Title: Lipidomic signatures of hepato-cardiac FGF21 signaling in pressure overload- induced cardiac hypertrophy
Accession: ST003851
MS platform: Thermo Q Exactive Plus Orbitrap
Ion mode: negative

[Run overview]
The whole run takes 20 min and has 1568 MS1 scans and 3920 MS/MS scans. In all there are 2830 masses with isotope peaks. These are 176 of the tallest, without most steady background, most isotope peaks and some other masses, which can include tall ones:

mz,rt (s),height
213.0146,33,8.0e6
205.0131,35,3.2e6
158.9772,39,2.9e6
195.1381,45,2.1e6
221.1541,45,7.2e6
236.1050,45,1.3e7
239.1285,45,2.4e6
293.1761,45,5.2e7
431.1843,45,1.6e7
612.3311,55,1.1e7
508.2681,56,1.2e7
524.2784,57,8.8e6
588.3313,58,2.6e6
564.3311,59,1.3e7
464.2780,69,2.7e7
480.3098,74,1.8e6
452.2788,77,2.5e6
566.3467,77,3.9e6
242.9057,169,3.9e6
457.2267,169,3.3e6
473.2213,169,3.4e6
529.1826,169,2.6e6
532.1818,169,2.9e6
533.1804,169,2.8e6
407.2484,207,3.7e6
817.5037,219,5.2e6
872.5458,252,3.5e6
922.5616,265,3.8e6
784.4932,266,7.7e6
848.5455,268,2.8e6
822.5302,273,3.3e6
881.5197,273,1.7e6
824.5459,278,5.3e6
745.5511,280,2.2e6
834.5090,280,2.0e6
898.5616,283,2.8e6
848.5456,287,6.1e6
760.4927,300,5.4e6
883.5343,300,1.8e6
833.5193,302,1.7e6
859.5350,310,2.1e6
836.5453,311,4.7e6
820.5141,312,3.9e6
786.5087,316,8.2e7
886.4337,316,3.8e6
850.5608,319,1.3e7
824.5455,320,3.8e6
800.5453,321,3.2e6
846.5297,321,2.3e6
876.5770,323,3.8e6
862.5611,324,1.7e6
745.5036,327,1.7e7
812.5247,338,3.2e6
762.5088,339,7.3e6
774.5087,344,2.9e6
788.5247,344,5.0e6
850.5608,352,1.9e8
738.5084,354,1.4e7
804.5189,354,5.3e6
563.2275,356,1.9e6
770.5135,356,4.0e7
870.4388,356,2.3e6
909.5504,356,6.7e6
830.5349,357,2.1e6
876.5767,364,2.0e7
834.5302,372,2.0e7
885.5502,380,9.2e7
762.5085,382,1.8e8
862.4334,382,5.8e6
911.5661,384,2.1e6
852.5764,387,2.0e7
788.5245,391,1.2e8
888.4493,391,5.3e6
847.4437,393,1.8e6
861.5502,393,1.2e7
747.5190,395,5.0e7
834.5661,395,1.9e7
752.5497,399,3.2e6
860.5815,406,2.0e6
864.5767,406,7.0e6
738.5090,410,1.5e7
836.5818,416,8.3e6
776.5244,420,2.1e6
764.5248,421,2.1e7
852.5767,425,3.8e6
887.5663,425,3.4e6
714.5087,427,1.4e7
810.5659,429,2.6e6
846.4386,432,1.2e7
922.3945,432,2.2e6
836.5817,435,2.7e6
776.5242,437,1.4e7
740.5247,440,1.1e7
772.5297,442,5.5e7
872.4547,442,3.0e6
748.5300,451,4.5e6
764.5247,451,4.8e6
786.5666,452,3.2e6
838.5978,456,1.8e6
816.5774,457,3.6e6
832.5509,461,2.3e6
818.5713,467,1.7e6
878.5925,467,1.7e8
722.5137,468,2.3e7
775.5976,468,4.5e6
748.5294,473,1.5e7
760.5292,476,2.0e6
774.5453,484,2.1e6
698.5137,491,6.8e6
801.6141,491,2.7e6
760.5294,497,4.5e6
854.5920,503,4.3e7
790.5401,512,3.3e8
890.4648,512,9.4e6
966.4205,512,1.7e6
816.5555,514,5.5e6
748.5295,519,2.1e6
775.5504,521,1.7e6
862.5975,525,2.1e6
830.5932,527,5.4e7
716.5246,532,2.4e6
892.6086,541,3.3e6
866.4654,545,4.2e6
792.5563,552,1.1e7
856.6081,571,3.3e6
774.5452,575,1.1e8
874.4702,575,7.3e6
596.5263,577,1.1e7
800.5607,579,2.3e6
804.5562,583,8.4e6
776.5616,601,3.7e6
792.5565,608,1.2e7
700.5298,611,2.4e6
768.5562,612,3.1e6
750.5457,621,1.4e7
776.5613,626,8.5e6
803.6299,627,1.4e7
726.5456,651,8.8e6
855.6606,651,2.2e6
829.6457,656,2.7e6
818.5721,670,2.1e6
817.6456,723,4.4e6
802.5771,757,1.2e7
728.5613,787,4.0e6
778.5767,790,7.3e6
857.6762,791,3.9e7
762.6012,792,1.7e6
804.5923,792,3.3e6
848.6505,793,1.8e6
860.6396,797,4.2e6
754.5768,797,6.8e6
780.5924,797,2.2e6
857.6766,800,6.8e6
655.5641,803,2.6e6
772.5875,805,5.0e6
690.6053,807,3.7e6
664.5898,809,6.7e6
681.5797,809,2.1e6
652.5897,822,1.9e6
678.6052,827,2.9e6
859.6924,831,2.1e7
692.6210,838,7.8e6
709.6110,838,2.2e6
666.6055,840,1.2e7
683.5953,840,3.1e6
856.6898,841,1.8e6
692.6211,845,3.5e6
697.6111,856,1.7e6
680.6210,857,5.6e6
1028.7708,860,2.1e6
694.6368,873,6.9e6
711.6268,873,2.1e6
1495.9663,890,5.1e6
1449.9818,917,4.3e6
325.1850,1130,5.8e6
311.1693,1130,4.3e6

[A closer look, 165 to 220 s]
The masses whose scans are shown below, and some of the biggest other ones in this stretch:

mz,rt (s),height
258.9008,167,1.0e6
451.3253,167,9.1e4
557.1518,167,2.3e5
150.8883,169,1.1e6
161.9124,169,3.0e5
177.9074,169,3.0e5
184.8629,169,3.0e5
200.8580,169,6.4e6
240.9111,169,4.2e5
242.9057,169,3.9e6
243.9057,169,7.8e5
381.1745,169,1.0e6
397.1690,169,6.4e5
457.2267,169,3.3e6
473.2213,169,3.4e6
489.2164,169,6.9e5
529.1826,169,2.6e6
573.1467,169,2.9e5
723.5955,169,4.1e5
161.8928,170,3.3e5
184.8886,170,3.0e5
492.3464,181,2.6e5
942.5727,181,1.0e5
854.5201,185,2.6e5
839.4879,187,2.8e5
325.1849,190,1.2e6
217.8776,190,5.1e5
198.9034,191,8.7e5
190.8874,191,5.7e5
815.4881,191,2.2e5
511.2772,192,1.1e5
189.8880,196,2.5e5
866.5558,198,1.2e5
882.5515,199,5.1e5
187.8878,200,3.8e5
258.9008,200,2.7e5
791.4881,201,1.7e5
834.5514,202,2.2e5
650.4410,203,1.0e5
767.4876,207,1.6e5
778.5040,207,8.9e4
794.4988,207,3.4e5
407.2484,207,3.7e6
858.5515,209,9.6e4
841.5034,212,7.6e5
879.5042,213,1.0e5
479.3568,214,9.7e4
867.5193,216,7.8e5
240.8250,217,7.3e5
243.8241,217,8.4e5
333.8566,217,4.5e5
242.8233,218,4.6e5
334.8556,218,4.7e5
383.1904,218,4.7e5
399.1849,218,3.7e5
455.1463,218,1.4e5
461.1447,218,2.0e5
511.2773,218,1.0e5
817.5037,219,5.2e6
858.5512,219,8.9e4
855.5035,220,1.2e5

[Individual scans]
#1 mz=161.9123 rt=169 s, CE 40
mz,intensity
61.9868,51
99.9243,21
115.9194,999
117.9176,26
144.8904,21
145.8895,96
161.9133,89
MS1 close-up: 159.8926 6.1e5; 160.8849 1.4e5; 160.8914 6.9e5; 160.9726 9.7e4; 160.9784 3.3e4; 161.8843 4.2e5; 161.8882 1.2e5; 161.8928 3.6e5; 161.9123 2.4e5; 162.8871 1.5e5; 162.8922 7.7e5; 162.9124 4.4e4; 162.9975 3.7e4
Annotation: Likely inorganic or metal-containing ion. The spectrum may be mixed.

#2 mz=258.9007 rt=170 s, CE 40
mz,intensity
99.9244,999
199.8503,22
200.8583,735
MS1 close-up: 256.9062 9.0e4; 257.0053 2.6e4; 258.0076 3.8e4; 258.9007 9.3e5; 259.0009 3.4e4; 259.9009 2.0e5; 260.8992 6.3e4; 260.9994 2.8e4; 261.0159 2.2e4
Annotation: Likely inorganic or metal-containing ion.

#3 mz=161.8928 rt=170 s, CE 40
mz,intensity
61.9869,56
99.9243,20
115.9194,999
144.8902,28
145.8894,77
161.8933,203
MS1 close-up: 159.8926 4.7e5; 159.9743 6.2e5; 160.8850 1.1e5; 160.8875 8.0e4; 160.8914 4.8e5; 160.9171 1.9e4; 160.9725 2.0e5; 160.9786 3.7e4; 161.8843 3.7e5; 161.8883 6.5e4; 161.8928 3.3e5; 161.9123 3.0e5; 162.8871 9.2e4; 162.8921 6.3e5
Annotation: Likely inorganic or metal-containing ion. The spectrum may be mixed.

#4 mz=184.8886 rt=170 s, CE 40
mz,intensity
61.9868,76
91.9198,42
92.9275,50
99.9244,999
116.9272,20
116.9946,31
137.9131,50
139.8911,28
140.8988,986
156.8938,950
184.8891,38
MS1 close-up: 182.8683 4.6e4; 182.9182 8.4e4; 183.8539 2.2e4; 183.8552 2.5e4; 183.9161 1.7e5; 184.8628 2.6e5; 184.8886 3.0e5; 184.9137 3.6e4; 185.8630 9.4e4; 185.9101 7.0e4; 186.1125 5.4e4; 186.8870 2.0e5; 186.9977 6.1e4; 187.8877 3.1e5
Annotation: Likely inorganic or metal-containing ion.

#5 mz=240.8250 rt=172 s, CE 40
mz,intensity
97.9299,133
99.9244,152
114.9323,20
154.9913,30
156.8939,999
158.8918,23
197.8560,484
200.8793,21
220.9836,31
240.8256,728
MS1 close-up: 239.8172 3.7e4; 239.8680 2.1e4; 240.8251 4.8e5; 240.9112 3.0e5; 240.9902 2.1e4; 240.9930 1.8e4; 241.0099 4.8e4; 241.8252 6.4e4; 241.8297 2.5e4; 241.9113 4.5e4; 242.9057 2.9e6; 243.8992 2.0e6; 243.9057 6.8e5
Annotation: Likely inorganic or metal-containing ion.

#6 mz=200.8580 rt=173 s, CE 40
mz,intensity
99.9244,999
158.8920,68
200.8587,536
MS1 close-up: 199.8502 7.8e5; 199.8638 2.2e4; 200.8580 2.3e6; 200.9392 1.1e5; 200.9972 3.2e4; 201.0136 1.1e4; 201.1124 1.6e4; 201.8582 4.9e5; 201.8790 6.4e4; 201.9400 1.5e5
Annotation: Likely inorganic or metal-containing ion.

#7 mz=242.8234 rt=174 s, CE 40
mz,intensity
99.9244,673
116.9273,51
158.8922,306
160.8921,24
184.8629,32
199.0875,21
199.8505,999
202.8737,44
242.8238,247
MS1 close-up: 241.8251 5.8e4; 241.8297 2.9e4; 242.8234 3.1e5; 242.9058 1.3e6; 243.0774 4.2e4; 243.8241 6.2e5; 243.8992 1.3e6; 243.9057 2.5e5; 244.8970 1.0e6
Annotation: Likely inorganic or metal-containing ion. The spectrum may be mixed.

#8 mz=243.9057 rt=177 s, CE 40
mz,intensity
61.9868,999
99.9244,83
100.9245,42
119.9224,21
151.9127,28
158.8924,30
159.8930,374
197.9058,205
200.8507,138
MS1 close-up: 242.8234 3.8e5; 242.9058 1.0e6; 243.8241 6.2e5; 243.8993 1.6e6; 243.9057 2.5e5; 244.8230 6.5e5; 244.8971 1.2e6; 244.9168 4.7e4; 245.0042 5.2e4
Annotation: Likely inorganic or metal-containing ion. The spectrum may be mixed.

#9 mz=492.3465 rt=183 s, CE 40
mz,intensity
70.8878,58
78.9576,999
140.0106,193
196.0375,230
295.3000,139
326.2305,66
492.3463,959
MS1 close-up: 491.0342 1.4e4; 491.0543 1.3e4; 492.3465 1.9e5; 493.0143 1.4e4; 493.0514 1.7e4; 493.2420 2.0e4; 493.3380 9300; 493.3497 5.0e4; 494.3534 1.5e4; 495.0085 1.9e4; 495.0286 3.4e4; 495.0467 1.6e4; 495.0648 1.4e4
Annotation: Best ion formula, uncertain: C25H51NO6P-. This spectrum alone may not be enough to confirm it.

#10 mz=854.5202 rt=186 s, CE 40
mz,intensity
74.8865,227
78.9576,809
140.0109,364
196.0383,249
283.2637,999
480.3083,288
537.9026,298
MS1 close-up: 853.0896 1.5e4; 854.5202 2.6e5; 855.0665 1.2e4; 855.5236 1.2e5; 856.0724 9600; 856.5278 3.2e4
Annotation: Tentatively the lipid PE 40:6;O4 (C45H78NO12P, [M-H]-).
Peaks:
- m/z 140.0109 C2H7NO4P-
- m/z 196.0383 C5H11NO5P-
- m/z 283.2637 C18H35O2-
- m/z 480.3083 C23H47NO7P-

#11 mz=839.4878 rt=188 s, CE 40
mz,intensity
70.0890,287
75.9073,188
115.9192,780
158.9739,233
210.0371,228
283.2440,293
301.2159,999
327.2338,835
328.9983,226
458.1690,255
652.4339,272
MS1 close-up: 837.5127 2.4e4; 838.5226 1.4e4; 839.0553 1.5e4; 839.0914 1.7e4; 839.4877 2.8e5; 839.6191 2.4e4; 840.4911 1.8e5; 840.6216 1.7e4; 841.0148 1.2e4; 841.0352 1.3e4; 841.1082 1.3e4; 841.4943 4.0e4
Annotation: Ion formula C48H72O10P-; adduct and structure open.

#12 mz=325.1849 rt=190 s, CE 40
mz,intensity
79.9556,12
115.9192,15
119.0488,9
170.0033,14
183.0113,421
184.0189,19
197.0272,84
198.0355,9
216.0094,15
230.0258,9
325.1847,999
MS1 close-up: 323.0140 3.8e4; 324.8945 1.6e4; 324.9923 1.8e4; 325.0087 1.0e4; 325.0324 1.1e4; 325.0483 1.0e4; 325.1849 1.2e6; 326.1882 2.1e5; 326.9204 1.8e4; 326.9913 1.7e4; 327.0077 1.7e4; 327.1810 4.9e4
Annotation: Tentatively 4-dodecan-6-ylbenzenesulfonic acid, CCCCCCC(CCCCC)c1ccc(S(=O)(=O)O)cc1 or a related isomer (C18H30O3S, [M-H]-). Likely class: Benzene and substituted derivatives.
Peaks:
- m/z 183.0113 C8H7O3S-
- m/z 197.0272 C9H9O3S-
- m/z 325.1847 C18H29O3S- precursor

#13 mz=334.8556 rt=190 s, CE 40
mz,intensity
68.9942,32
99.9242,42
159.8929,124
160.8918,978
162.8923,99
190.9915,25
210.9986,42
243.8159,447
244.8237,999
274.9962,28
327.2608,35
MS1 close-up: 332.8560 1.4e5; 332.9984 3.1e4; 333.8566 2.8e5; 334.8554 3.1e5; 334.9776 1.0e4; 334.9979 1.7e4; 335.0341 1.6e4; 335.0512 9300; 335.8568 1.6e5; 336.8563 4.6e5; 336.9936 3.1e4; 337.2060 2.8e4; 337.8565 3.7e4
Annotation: Likely inorganic or metal-containing ion.

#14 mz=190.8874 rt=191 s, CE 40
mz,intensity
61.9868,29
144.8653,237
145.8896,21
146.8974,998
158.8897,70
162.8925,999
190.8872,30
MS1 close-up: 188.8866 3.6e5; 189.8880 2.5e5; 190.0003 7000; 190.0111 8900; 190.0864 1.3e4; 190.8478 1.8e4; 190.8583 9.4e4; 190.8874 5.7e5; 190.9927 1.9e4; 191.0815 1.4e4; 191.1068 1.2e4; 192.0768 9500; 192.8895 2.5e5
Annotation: Likely inorganic or metal-containing ion.

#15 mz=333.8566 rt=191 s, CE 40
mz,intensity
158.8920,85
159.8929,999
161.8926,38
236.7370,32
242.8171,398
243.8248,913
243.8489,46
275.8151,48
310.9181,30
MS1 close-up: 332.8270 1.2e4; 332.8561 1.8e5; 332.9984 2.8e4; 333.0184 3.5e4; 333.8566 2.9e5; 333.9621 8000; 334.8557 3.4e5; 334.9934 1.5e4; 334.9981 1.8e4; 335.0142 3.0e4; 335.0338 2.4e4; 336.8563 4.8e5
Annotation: Likely inorganic or metal-containing ion.

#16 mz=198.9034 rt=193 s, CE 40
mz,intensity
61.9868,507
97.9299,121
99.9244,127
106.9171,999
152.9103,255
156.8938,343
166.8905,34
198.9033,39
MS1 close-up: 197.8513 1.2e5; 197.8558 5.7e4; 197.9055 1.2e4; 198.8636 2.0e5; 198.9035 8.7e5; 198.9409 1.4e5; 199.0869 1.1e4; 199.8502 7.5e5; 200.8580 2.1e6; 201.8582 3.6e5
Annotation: Likely inorganic or metal-containing ion.

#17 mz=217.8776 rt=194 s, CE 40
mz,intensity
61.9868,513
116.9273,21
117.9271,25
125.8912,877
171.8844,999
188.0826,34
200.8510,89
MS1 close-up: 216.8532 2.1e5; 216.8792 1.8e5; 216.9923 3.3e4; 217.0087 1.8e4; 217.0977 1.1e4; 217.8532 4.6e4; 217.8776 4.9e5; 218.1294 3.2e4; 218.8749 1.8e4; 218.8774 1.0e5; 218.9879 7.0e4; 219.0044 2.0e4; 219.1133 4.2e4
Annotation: Likely inorganic or metal-containing ion.

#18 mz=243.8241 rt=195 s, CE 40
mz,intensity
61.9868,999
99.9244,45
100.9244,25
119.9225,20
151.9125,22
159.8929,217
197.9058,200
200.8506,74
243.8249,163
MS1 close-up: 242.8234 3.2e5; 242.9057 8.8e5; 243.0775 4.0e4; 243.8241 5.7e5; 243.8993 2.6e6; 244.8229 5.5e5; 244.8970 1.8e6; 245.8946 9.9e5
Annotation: Likely inorganic or metal-containing ion. The spectrum may be mixed.

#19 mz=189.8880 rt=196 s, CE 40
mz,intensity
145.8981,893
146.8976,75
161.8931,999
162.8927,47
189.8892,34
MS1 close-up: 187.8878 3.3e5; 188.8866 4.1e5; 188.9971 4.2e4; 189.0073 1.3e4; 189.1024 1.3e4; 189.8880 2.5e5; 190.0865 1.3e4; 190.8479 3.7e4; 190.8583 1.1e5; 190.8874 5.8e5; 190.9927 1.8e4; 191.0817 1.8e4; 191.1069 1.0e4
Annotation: Likely inorganic or metal-containing ion.

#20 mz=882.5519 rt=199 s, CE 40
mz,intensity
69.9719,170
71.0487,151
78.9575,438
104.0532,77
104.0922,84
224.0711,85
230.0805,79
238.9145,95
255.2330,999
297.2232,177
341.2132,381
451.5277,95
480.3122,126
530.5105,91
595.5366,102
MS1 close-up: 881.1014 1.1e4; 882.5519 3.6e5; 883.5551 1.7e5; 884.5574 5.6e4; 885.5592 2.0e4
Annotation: Likely the lipid PC 38:6;O2 (C46H80NO10P, [M+HCOO]-).
Peaks:
- m/z 224.0711 C14H10NO2-
- m/z 230.0805 C6H17NO6P-
- m/z 255.2330 C16H31O2-
- m/z 341.2132 C18H32NO3P-•
- m/z 480.3122 C30H42NO4-

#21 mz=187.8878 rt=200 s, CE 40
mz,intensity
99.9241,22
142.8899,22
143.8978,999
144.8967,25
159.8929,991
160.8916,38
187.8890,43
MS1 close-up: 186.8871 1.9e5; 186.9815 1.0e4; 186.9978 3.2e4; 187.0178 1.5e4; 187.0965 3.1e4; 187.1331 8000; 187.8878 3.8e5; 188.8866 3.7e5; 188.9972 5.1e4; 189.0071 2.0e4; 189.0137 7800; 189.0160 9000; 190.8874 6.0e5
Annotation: Likely inorganic or metal-containing ion.

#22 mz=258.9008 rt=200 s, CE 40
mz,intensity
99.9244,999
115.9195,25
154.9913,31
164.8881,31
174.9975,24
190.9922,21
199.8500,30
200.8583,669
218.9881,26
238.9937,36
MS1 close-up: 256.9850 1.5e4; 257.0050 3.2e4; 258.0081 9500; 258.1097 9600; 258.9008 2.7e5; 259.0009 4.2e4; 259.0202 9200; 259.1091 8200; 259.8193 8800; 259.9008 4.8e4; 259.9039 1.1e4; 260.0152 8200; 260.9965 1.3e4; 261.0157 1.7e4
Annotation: Likely inorganic or metal-containing ion.

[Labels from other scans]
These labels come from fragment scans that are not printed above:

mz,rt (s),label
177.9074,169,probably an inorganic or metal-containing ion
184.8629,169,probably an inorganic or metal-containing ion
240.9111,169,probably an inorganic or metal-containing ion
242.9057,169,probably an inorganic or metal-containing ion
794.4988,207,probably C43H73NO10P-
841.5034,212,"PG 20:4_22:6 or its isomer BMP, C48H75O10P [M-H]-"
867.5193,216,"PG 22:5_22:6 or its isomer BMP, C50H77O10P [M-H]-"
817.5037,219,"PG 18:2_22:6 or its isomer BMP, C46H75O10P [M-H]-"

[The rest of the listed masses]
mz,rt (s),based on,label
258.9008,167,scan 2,probably an inorganic or metal-containing ion
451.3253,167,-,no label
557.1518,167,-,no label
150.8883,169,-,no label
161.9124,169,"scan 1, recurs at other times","probably an inorganic or metal-containing ion (perhaps background, or a peak's tail)"
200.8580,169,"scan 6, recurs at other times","probably an inorganic or metal-containing ion (perhaps background, or a peak's tail)"
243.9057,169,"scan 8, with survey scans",probably an isotope peak of 242.9057
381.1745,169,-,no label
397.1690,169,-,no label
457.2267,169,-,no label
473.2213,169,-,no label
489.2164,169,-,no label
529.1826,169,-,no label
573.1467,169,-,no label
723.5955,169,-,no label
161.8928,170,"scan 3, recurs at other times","probably an inorganic or metal-containing ion (perhaps background, or a peak's tail)"
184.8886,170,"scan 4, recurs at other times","probably an inorganic or metal-containing ion (perhaps background, or a peak's tail)"
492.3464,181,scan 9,tentatively C25H51NO6P-
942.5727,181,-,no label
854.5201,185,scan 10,"tentatively PE 40:6;O4, C45H78NO12P [M-H]-"
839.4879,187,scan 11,probably C48H72O10P-
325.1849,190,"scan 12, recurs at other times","tentatively 4-dodecan-6-ylbenzenesulfonic acid or an isomer, C18H30O3S [M-H]-, usually a lab contaminant (perhaps background, or a peak's tail)"
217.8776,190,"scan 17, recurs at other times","probably an inorganic or metal-containing ion (perhaps background, or a peak's tail)"
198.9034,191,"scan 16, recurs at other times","probably an inorganic or metal-containing ion (perhaps background, or a peak's tail)"
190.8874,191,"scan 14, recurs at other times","probably an inorganic or metal-containing ion (perhaps background, or a peak's tail)"
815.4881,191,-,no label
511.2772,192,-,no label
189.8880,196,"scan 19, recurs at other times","probably an inorganic or metal-containing ion (perhaps background, or a peak's tail)"
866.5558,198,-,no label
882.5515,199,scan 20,"likely PC 38:6;O2, C46H80NO10P [M+HCOO]-"
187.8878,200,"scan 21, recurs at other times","probably an inorganic or metal-containing ion (perhaps background, or a peak's tail)"
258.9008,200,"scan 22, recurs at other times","probably an inorganic or metal-containing ion (perhaps background, or a peak's tail)"
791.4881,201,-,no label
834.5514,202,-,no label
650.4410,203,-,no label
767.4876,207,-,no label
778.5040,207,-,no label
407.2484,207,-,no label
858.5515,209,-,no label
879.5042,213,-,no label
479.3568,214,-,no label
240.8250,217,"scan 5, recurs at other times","probably an inorganic or metal-containing ion (perhaps background, or a peak's tail)"
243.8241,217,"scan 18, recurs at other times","probably an inorganic or metal-containing ion (perhaps background, or a peak's tail)"
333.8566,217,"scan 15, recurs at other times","probably an inorganic or metal-containing ion (perhaps background, or a peak's tail)"
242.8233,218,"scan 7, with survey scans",probably an isotope peak of 240.8250
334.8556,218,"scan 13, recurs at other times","probably an inorganic or metal-containing ion (perhaps background, or a peak's tail)"
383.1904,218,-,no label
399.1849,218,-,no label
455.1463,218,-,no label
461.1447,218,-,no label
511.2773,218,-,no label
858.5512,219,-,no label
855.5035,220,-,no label